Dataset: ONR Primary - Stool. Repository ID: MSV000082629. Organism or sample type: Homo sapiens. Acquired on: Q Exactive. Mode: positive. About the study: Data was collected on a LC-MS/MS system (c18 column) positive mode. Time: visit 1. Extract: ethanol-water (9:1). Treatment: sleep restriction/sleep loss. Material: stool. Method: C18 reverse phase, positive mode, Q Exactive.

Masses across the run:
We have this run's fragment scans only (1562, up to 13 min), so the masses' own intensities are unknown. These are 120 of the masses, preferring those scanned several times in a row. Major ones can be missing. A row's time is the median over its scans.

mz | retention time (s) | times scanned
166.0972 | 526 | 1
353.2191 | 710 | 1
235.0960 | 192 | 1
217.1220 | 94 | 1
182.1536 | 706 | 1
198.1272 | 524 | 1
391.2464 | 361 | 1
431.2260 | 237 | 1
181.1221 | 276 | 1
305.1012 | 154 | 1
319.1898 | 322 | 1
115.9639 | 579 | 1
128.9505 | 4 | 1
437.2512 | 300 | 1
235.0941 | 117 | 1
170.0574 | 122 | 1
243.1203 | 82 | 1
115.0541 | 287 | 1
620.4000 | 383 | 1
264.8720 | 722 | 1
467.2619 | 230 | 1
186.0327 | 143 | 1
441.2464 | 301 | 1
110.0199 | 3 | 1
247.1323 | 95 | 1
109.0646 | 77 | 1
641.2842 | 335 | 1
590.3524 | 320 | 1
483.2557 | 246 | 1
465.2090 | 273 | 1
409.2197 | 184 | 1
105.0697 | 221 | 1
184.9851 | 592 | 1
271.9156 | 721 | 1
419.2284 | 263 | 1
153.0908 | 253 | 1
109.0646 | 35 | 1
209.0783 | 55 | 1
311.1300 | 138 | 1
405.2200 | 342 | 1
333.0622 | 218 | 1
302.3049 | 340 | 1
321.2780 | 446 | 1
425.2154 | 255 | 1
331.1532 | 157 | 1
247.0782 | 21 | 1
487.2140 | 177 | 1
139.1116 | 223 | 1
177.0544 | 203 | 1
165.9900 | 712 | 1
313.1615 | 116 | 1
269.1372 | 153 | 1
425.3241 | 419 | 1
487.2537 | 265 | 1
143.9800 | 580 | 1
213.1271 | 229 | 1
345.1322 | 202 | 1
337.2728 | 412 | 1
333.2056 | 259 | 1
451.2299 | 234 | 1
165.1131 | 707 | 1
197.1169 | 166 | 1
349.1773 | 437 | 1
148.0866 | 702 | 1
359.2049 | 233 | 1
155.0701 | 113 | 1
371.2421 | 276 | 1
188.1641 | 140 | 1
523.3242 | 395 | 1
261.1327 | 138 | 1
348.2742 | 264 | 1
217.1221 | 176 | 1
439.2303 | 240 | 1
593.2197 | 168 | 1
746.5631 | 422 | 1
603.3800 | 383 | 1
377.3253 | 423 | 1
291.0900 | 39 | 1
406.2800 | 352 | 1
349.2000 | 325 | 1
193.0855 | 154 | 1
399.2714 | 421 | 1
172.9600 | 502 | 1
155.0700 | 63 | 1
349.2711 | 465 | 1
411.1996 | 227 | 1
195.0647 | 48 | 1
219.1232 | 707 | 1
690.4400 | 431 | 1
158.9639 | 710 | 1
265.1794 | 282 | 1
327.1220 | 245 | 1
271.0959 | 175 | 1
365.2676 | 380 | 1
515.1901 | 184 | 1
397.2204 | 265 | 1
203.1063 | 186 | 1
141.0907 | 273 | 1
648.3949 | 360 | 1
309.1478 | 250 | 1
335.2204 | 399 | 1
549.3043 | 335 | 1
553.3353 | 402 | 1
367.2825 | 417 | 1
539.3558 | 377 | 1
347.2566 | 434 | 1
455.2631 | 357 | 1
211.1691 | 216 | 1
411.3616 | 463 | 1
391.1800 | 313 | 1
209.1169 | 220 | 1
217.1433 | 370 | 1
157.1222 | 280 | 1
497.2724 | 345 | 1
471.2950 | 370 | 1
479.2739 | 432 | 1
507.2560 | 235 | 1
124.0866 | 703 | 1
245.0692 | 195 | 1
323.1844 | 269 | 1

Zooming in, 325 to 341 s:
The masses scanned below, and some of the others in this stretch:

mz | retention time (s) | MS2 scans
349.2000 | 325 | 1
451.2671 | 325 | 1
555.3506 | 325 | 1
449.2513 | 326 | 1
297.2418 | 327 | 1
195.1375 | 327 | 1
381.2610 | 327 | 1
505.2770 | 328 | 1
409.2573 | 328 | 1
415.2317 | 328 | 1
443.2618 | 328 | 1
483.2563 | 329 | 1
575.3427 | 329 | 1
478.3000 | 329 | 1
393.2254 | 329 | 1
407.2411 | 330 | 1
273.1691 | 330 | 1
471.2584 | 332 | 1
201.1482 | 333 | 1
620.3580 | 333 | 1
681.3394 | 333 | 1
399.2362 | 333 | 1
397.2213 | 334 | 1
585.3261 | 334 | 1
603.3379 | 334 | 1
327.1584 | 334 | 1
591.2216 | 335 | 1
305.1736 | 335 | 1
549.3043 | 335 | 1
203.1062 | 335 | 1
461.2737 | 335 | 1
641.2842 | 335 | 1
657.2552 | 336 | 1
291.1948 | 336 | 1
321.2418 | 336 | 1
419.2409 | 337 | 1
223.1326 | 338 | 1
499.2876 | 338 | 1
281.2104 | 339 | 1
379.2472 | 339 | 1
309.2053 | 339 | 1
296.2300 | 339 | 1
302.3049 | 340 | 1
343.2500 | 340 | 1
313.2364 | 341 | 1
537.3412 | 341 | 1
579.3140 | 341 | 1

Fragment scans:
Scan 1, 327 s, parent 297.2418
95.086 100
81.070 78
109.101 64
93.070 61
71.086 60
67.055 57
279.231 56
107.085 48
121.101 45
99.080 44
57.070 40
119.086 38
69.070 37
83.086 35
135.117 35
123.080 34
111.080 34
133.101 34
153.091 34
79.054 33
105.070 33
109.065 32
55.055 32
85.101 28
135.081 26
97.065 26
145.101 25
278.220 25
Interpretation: A weak lead: FA 18:1;O2, C18H34O4, [M+H-H2O]+. Confidence 0.52.
Annotated peaks: 55.055: C4H7+; 57.070: C4H9+; 67.055: C5H7+; 69.070: C5H9+; 71.086: C5H11+; 79.054: C6H7+; 81.070: C6H9+; 83.086: C6H11+; 85.101: C6H13+; 93.070: C7H9+; 95.086: C7H11+; 97.065: C6H9O+; 99.080: C6H11O+; 105.070: C8H9+; 107.085: C8H11+; 109.065: C7H9O+; 109.101: C8H13+; 111.080: C7H11O+; 119.086: C9H11+; 133.101: C10H13+; 135.117: C10H15+; 145.101: C11H13+; 153.091: C9H13O2+; 279.231: C18H31O2+ loss of H2O

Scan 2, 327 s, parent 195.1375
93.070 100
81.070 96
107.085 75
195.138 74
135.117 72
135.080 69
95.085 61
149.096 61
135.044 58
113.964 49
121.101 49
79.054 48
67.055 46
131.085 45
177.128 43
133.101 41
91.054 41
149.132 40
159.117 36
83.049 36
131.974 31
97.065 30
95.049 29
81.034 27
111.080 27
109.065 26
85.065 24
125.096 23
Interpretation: Composition C12H19O2+; not identified further. Confidence 1.00.
Annotated peaks: 67.055: C5H7+; 79.054: C6H7+; 81.034: C5H5O+; 81.070: C6H9+; 83.049: C5H7O+; 85.065: C5H9O+; 91.054: C7H7+; 93.070: C7H9+; 95.049: C6H7O+; 95.085: C7H11+; 97.065: C6H9O+ loss of C6H10O; 107.085: C8H11+ loss of C4H8O2; 109.065: C7H9O+ loss of C5H10O; 111.080: C7H11O+ loss of C5H8O; 131.085: C10H11+; 133.101: C10H13+ loss of C2H6O2; 135.117: C10H15+ loss of C2H4O2; 149.096: C10H13O+ loss of C2H6O; 149.132: C11H17+ loss of CH2O2; 159.117: C12H15+ loss of 2 H2O; 177.128: C12H17O+ loss of H2O; 195.138: precursor

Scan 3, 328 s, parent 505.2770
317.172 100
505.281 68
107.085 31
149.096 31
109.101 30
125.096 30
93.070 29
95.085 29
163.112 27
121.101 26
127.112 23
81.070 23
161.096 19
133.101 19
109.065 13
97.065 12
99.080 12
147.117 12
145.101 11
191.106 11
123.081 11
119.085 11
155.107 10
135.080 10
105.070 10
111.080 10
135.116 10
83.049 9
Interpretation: Fragments with one fitting formula: 163.112 C11H15O+, 155.107 C9H15O2+, 149.096 C10H13O+, 147.117 C11H15+, 145.101 C11H13+, 135.116 C10H15+, 133.101 C10H13+, 127.112 C8H15O+, 119.085 C9H11+, 111.080 C7H11O+, 109.101 C8H13+, 109.065 C7H9O+, 107.085 C8H11+, 105.070 C8H9+, 99.080 C6H11O+, 97.065 C6H9O+, 95.085 C7H11+, 93.070 C7H9+, 83.049 C5H7O+, 81.070 C6H9+. Ranked ion formulas (unconfirmed): C26H42NaO8+ 0.13.

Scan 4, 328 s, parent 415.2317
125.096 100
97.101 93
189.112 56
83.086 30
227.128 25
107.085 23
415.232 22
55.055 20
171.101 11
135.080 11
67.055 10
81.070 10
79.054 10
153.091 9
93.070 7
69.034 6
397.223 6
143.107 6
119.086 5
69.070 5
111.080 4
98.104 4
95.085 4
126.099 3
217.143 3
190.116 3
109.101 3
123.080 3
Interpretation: Composition C21H35O8+; not identified further. Confidence 0.94.
Annotated peaks: 55.055: C4H7+; 67.055: C5H7+; 69.034: C4H5O+; 69.070: C5H9+; 79.054: C6H7+; 81.070: C6H9+; 83.086: C6H11+; 93.070: C7H9+; 97.101: C7H13+; 107.085: C8H11+; 119.086: C9H11+; 143.107: C8H15O2+; 153.091: C9H13O2+; 171.101: C9H15O3+; 189.112: C9H17O4+; 227.128: C12H19O4+; 397.223: C21H33O7+ loss of H2O; 415.232: precursor

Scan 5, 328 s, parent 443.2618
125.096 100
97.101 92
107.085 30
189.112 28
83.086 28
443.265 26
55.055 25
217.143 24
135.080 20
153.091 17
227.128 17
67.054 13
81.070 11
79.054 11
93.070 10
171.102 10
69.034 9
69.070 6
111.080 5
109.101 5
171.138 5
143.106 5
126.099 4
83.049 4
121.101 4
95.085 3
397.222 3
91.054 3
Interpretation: Tentative composition C23H39O8+. Confidence 0.78.
Annotated peaks: 55.055: C4H7+; 67.054: C5H7+; 69.034: C4H5O+; 69.070: C5H9+; 79.054: C6H7+; 81.070: C6H9+; 83.086: C6H11+; 93.070: C7H9+; 97.101: C7H13+; 107.085: C8H11+; 109.101: C8H13+; 111.080: C7H11O+; 143.106: C8H15O2+; 153.091: C9H13O2+; 171.102: C9H15O3+; 171.138: C10H19O2+; 189.112: C9H17O4+; 217.143: C11H21O4+; 227.128: C12H19O4+; 443.265: precursor

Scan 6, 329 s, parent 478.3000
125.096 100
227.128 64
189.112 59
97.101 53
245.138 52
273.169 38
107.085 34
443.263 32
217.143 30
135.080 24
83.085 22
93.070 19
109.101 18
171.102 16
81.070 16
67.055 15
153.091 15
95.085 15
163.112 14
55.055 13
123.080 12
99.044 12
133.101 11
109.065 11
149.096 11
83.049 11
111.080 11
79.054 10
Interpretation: Ion C23H44NO9+, likely [M+NH4]+ of C23H40O9; structure open. Confidence 0.96. Class: Glycerolipids.
Candidates for C23H40O9 [M+NH4]+, with the chance of each: CCOC(=O)CCCCCCCC(=O)OCC(O)COC(=O)CCCCCCCC(=O)O (in silico): 8%; CCOC(=O)CCCCCCCC(=O)OCC(CO)OC(=O)CCCCCCCC(=O)O (in silico): 6%; CCOC(=O)CCCCCCCC(=O)OC(CO)COC(=O)CCCCCCCC(=O)O (in silico): 3%; something else: 83%
Annotated peaks: 55.055: C4H7+; 67.055: C5H7+; 79.054: C6H7+; 81.070: C6H9+; 83.049: C5H7O+; 83.085: C6H11+; 93.070: C7H9+; 95.085: C7H11+; 97.101: C7H13+; 99.044: C5H7O2+; 107.085: C8H11+; 109.065: C7H9O+; 109.101: C8H13+; 111.080: C7H11O+; 133.101: C10H13+; 149.096: C10H13O+; 153.091: C9H13O2+; 163.112: C11H15O+; 171.102: C9H15O3+; 189.112: C9H17O4+; 217.143: C11H21O4+; 227.128: C12H19O4+; 245.138: C12H21O5+; 273.169: C14H25O5+; 443.263: C23H39O8+ loss of H2O + NH3

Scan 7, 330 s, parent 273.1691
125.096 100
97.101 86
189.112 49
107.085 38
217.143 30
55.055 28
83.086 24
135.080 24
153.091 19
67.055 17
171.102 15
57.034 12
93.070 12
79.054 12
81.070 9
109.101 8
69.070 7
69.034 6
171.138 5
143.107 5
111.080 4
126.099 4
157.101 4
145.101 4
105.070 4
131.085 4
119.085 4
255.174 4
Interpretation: Tentative composition C14H25O5+. Confidence 0.85.
Annotated peaks: 55.055: C4H7+; 57.034: C3H5O+; 67.055: C5H7+; 69.034: C4H5O+; 69.070: C5H9+; 79.054: C6H7+; 81.070: C6H9+; 83.086: C6H11+; 93.070: C7H9+; 97.101: C7H13+; 107.085: C8H11+; 109.101: C8H13+; 111.080: C7H11O+; 143.107: C8H15O2+; 153.091: C9H13O2+; 171.102: C9H15O3+; 171.138: C10H19O2+; 189.112: C9H17O4+ loss of C5H8O; 217.143: C11H21O4+ loss of C3H4O

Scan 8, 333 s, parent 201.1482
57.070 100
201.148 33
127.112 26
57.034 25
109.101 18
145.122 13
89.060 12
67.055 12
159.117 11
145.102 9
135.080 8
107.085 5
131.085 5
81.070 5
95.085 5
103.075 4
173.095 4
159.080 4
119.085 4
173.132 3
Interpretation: Composition C11H21O3+; not identified further. Confidence 1.00.
Annotated peaks: 57.034: C3H5O+; 57.070: C4H9+; 67.055: C5H7+; 81.070: C6H9+; 95.085: C7H11+; 103.075: C5H11O2+ loss of C6H10O; 107.085: C8H11+; 109.101: C8H13+ loss of C3H8O3; 127.112: C8H15O+ loss of C3H6O2; 131.085: C10H11+; 145.122: C8H17O2+ loss of C3H4O; 201.148: precursor

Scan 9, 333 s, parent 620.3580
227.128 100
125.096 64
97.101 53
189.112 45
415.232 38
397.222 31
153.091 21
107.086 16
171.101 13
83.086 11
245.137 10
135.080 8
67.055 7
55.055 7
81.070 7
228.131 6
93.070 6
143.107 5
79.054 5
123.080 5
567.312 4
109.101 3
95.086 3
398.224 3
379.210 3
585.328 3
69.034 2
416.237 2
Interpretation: Fragments with one fitting formula: 171.101 C9H15O3+, 143.107 C8H15O2+, 107.086 C8H11+, 97.101 C7H13+, 93.070 C7H9+, 83.086 C6H11+, 81.070 C6H9+, 79.054 C6H7+, 67.055 C5H7+, 55.055 C4H7+.

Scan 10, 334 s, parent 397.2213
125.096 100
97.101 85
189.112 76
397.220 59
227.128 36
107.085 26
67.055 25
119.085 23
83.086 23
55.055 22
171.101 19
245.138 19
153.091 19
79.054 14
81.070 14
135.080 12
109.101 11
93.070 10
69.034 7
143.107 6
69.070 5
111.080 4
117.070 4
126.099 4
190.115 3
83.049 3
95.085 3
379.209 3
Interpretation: Tentative composition C21H33O7+. This ion alone may not settle the call. Confidence 0.73.
Annotated peaks: 55.055: C4H7+; 67.055: C5H7+; 69.034: C4H5O+; 69.070: C5H9+; 79.054: C6H7+; 81.070: C6H9+; 83.086: C6H11+; 93.070: C7H9+; 97.101: C7H13+; 107.085: C8H11+; 109.101: C8H13+; 111.080: C7H11O+; 117.070: C9H9+; 119.085: C9H11+; 143.107: C8H15O2+; 153.091: C9H13O2+; 171.101: C9H15O3+; 189.112: C9H17O4+; 227.128: C12H19O4+; 245.138: C12H21O5+; 397.220: precursor

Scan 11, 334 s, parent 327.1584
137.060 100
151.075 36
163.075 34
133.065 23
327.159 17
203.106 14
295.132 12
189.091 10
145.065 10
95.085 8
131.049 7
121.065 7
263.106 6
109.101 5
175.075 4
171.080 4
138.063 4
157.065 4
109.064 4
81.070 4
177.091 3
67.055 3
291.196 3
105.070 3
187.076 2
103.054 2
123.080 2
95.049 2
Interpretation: Composition C20H23O4+; not identified further. Confidence 1.00.
Annotated peaks: 95.085: C7H11+; 109.101: C8H13+; 121.065: C8H9O+; 131.049: C9H7O+; 133.065: C9H9O+; 137.060: C8H9O2+; 145.065: C10H9O+; 151.075: C9H11O2+; 163.075: C10H11O2+; 171.080: C12H11O+; 175.075: C11H11O2+; 189.091: C12H13O2+; 203.106: C13H15O2+; 263.106: C18H15O2+; 295.132: C19H19O3+ loss of CH4O; 327.159: precursor

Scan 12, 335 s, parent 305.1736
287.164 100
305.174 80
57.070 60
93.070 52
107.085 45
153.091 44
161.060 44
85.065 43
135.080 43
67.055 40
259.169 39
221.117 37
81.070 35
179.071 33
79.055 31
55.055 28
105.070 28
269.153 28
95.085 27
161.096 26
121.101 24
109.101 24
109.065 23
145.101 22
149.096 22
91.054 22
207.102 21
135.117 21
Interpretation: Tentative composition C18H25O4+. Confidence 0.78.
Annotated peaks: 55.055: C4H7+; 57.070: C4H9+; 67.055: C5H7+; 79.055: C6H7+; 81.070: C6H9+; 85.065: C5H9O+; 91.054: C7H7+; 93.070: C7H9+; 95.085: C7H11+; 105.070: C8H9+; 107.085: C8H11+; 109.065: C7H9O+; 109.101: C8H13+; 135.117: C10H15+; 145.101: C11H13+; 149.096: C10H13O+; 153.091: C9H13O2+; 161.060: C10H9O2+; 161.096: C11H13O+; 179.071: C10H11O3+; 207.102: C12H15O3+ loss of C6H10O; 221.117: C13H17O3+ loss of C5H8O; 259.169: C17H23O2+ loss of CH2O2; 269.153: C18H21O2+ loss of 2 H2O; 287.164: C18H23O3+ loss of H2O; 305.174: precursor

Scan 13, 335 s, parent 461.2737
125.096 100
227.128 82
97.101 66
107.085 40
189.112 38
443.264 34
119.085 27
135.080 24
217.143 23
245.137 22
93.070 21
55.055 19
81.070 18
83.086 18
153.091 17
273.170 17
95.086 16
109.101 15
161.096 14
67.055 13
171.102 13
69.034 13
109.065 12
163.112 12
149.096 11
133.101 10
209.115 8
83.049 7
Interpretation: Ion C23H41O9+, likely [M+H]+ of C23H40O9; structure open. Confidence 0.70.
Annotated peaks: 55.055: C4H7+; 67.055: C5H7+; 69.034: C4H5O+; 81.070: C6H9+; 83.049: C5H7O+; 83.086: C6H11+; 93.070: C7H9+; 95.086: C7H11+; 97.101: C7H13+; 107.085: C8H11+; 109.065: C7H9O+; 109.101: C8H13+; 119.085: C9H11+; 133.101: C10H13+; 149.096: C10H13O+; 153.091: C9H13O2+; 161.096: C11H13O+; 163.112: C11H15O+; 171.102: C9H15O3+; 189.112: C9H17O4+; 217.143: C11H21O4+; 227.128: C12H19O4+; 245.137: C12H21O5+; 273.170: C14H25O5+; 443.264: C23H39O8+ loss of H2O

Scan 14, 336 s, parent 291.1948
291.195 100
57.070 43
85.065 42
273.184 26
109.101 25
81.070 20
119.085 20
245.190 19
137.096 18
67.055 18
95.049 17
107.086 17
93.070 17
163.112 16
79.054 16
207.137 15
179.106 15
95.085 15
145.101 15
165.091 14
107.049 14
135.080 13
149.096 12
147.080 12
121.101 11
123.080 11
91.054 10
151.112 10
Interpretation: Level 3: related to FA 18:4, with +O -H2 (+13.9793 Da). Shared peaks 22, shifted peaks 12. That gives C18H26O3 ([M+H]+). Treat the relationship as a lead only.
Annotated peaks: 57.070: C4H9+; 67.055: C5H7+; 79.054: C6H7+; 81.070: C6H9+; 85.065: C5H9O+; 91.054: C7H7+; 93.070: C7H9+; 95.049: C6H7O+; 95.085: C7H11+; 107.049: C7H7O+; 107.086: C8H11+; 109.101: C8H13+; 119.085: C9H11+; 137.096: C9H13O+; 145.101: C11H13+; 147.080: C10H11O+; 149.096: C10H13O+; 151.112: C10H15O+; 163.112: C11H15O+; 165.091: C10H13O2+; 179.106: C11H15O2+; 207.137: C13H19O2+ loss of C5H8O; 273.184: C18H25O2+ loss of H2O; 291.195: precursor

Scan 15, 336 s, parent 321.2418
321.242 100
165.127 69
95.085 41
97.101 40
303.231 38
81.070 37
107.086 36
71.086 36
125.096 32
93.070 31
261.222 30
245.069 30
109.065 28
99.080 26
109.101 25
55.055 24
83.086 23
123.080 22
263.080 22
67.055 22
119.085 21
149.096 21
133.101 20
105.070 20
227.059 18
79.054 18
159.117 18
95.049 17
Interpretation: Composition C20H33O3+; not identified further. Confidence 1.00.
Annotated peaks: 55.055: C4H7+; 67.055: C5H7+; 71.086: C5H11+; 79.054: C6H7+; 81.070: C6H9+; 83.086: C6H11+; 93.070: C7H9+; 95.049: C6H7O+; 95.085: C7H11+; 97.101: C7H13+; 99.080: C6H11O+; 105.070: C8H9+; 107.086: C8H11+; 109.065: C7H9O+; 109.101: C8H13+; 119.085: C9H11+; 133.101: C10H13+; 149.096: C10H13O+; 159.117: C12H15+; 165.127: C11H17O+; 261.222: C18H29O+ loss of C2H4O2; 303.231: C20H31O2+ loss of H2O; 321.242: precursor

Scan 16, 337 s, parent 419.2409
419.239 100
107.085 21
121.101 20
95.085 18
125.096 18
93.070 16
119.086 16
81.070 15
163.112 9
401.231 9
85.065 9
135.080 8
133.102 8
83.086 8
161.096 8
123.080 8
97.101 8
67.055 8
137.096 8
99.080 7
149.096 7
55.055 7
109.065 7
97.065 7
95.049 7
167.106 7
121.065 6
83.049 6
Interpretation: Formula C22H36O6 ([M+Na]+), rings plus double bonds: 5. No structure assigned.
Annotated peaks: 55.055: C4H7+; 67.055: C5H7+; 81.070: C6H9+; 83.049: C5H7O+; 83.086: C6H11+; 85.065: C5H9O+; 93.070: C7H9+; 95.049: C6H7O+; 95.085: C7H11+; 97.065: C6H9O+; 97.101: C7H13+; 99.080: C6H11O+; 107.085: C8H11+; 109.065: C7H9O+; 119.086: C9H11+; 121.065: C8H9O+; 133.102: C10H13+; 137.096: C9H13O+; 149.096: C10H13O+; 161.096: C11H13O+; 163.112: C11H15O+; 167.106: C10H15O2+; 401.231: C22H34NaO5+ loss of H2O; 419.239: precursor

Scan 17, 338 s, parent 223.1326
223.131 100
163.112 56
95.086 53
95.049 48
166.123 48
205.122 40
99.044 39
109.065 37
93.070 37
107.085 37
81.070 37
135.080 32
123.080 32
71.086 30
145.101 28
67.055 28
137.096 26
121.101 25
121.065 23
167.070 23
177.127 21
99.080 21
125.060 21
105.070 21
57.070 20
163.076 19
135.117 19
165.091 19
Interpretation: Composition C13H19O3+; not identified further. Confidence 1.00.
Annotated peaks: 57.070: C4H9+; 67.055: C5H7+; 71.086: C5H11+; 81.070: C6H9+; 93.070: C7H9+; 95.049: C6H7O+; 95.086: C7H11+; 99.044: C5H7O2+; 99.080: C6H11O+; 105.070: C8H9+; 107.085: C8H11+; 109.065: C7H9O+; 121.065: C8H9O+; 125.060: C7H9O2+ loss of C6H10O; 135.117: C10H15+ loss of C3H4O3; 137.096: C9H13O+ loss of C4H6O2; 145.101: C11H13+ loss of C2H6O3; 163.076: C10H11O2+ loss of C3H8O; 163.112: C11H15O+ loss of C2H4O2; 165.091: C10H13O2+ loss of C3H6O; 167.070: C9H11O3+ loss of C4H8; 177.127: C12H17O+ loss of CH2O2; 205.122: C13H17O2+ loss of H2O; 223.131: precursor

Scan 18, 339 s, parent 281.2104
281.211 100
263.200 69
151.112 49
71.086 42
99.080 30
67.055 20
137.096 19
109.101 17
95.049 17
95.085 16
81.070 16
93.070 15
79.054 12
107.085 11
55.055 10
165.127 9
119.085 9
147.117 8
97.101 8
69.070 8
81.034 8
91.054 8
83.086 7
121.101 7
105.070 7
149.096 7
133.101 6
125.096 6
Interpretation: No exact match. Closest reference: FA 18:3;O2 ([M+H-H2O]+ 293.2111), shifted by -12.0000 (-C). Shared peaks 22, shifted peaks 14. That gives C17H29O3+. The link is tentative.
Annotated peaks: 55.055: C4H7+; 67.055: C5H7+; 69.070: C5H9+; 71.086: C5H11+; 79.054: C6H7+; 81.034: C5H5O+; 81.070: C6H9+; 83.086: C6H11+; 91.054: C7H7+; 93.070: C7H9+; 95.049: C6H7O+; 95.085: C7H11+; 97.101: C7H13+; 99.080: C6H11O+; 105.070: C8H9+; 107.085: C8H11+; 109.101: C8H13+; 119.085: C9H11+; 133.101: C10H13+; 137.096: C9H13O+; 147.117: C11H15+; 149.096: C10H13O+; 151.112: C10H15O+; 165.127: C11H17O+; 263.200: C17H27O2+ loss of H2O; 281.211: precursor

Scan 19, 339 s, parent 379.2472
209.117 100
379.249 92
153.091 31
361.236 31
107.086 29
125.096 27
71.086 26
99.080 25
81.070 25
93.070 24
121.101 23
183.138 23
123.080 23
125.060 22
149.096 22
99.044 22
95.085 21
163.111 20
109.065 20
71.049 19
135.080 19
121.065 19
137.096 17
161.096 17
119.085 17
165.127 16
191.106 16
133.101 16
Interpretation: Ion C22H35O5+, likely [M+H]+ of C22H34O5; structure open. Confidence 0.81.
Annotated peaks: 71.049: C4H7O+; 71.086: C5H11+; 81.070: C6H9+; 93.070: C7H9+; 95.085: C7H11+; 99.044: C5H7O2+; 99.080: C6H11O+; 107.086: C8H11+; 109.065: C7H9O+; 119.085: C9H11+; 121.065: C8H9O+; 125.060: C7H9O2+; 133.101: C10H13+; 137.096: C9H13O+; 149.096: C10H13O+; 153.091: C9H13O2+; 161.096: C11H13O+; 163.111: C11H15O+; 165.127: C11H17O+; 183.138: C11H19O2+; 191.106: C12H15O2+; 209.117: C12H17O3+; 379.249: precursor

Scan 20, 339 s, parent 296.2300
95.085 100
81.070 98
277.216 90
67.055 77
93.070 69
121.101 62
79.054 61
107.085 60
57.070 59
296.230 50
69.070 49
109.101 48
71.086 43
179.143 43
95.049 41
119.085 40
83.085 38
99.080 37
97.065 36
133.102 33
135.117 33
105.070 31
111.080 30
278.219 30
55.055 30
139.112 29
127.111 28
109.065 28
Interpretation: Tentative composition C18H31O3+. What was isolated is the M+1 isotope of that ion. Confidence 0.70.

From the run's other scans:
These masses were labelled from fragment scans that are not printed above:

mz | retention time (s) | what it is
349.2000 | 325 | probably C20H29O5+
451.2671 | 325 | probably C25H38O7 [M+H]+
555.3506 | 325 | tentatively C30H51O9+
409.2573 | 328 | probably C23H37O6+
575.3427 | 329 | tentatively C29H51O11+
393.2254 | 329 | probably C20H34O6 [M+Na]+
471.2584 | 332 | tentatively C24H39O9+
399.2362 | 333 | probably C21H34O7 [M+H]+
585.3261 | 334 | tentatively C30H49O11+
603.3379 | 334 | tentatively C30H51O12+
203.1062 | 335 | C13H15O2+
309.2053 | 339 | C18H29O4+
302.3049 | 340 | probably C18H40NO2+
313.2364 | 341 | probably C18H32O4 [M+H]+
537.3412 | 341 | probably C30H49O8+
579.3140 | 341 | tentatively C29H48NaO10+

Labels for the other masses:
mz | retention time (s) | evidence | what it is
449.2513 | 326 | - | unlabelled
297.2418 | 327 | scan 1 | tentatively FA 18:1;O2, C18H34O4 [M+H-H2O]+
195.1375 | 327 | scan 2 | C12H19O2+
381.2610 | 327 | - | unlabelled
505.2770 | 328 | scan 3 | unlabelled
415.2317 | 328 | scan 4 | C21H35O8+
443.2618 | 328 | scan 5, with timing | probably [M+H-H2O]+ of the molecule that gives 478.3000 (C23H40O9)
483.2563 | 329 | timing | probably [M+Na]+ of the molecule that gives 478.3000 (C23H40O9)
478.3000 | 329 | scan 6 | probably C23H40O9 [M+NH4]+
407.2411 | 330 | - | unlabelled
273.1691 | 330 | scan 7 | tentatively C14H25O5+
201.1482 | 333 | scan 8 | C11H21O3+
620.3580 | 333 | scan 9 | unlabelled
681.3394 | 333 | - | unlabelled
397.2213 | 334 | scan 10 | tentatively C21H33O7+
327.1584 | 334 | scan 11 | C20H23O4+
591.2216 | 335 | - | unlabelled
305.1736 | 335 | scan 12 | tentatively C18H25O4+
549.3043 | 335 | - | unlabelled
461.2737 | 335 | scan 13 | probably C23H40O9 [M+H]+
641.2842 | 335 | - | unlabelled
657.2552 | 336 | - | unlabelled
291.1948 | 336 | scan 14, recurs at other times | probably C18H26O3 [M+H]+ (perhaps background, or a peak's tail)
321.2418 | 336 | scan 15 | C20H33O3+
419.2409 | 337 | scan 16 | probably C22H36O6 [M+Na]+
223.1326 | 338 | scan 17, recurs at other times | C13H19O3+ (perhaps background, or a peak's tail)
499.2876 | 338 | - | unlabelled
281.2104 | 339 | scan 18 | C17H29O3+
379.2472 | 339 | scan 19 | probably C22H34O5 [M+H]+
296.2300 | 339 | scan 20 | perhaps an isotope peak of C18H31O3+
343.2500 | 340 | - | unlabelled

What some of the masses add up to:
- At 329 s, 3 masses probably come from one molecule, C23H40O9: 478.3000 [M+NH4]+, 483.2563 [M+Na]+ and 443.2618 [M+H-H2O]+.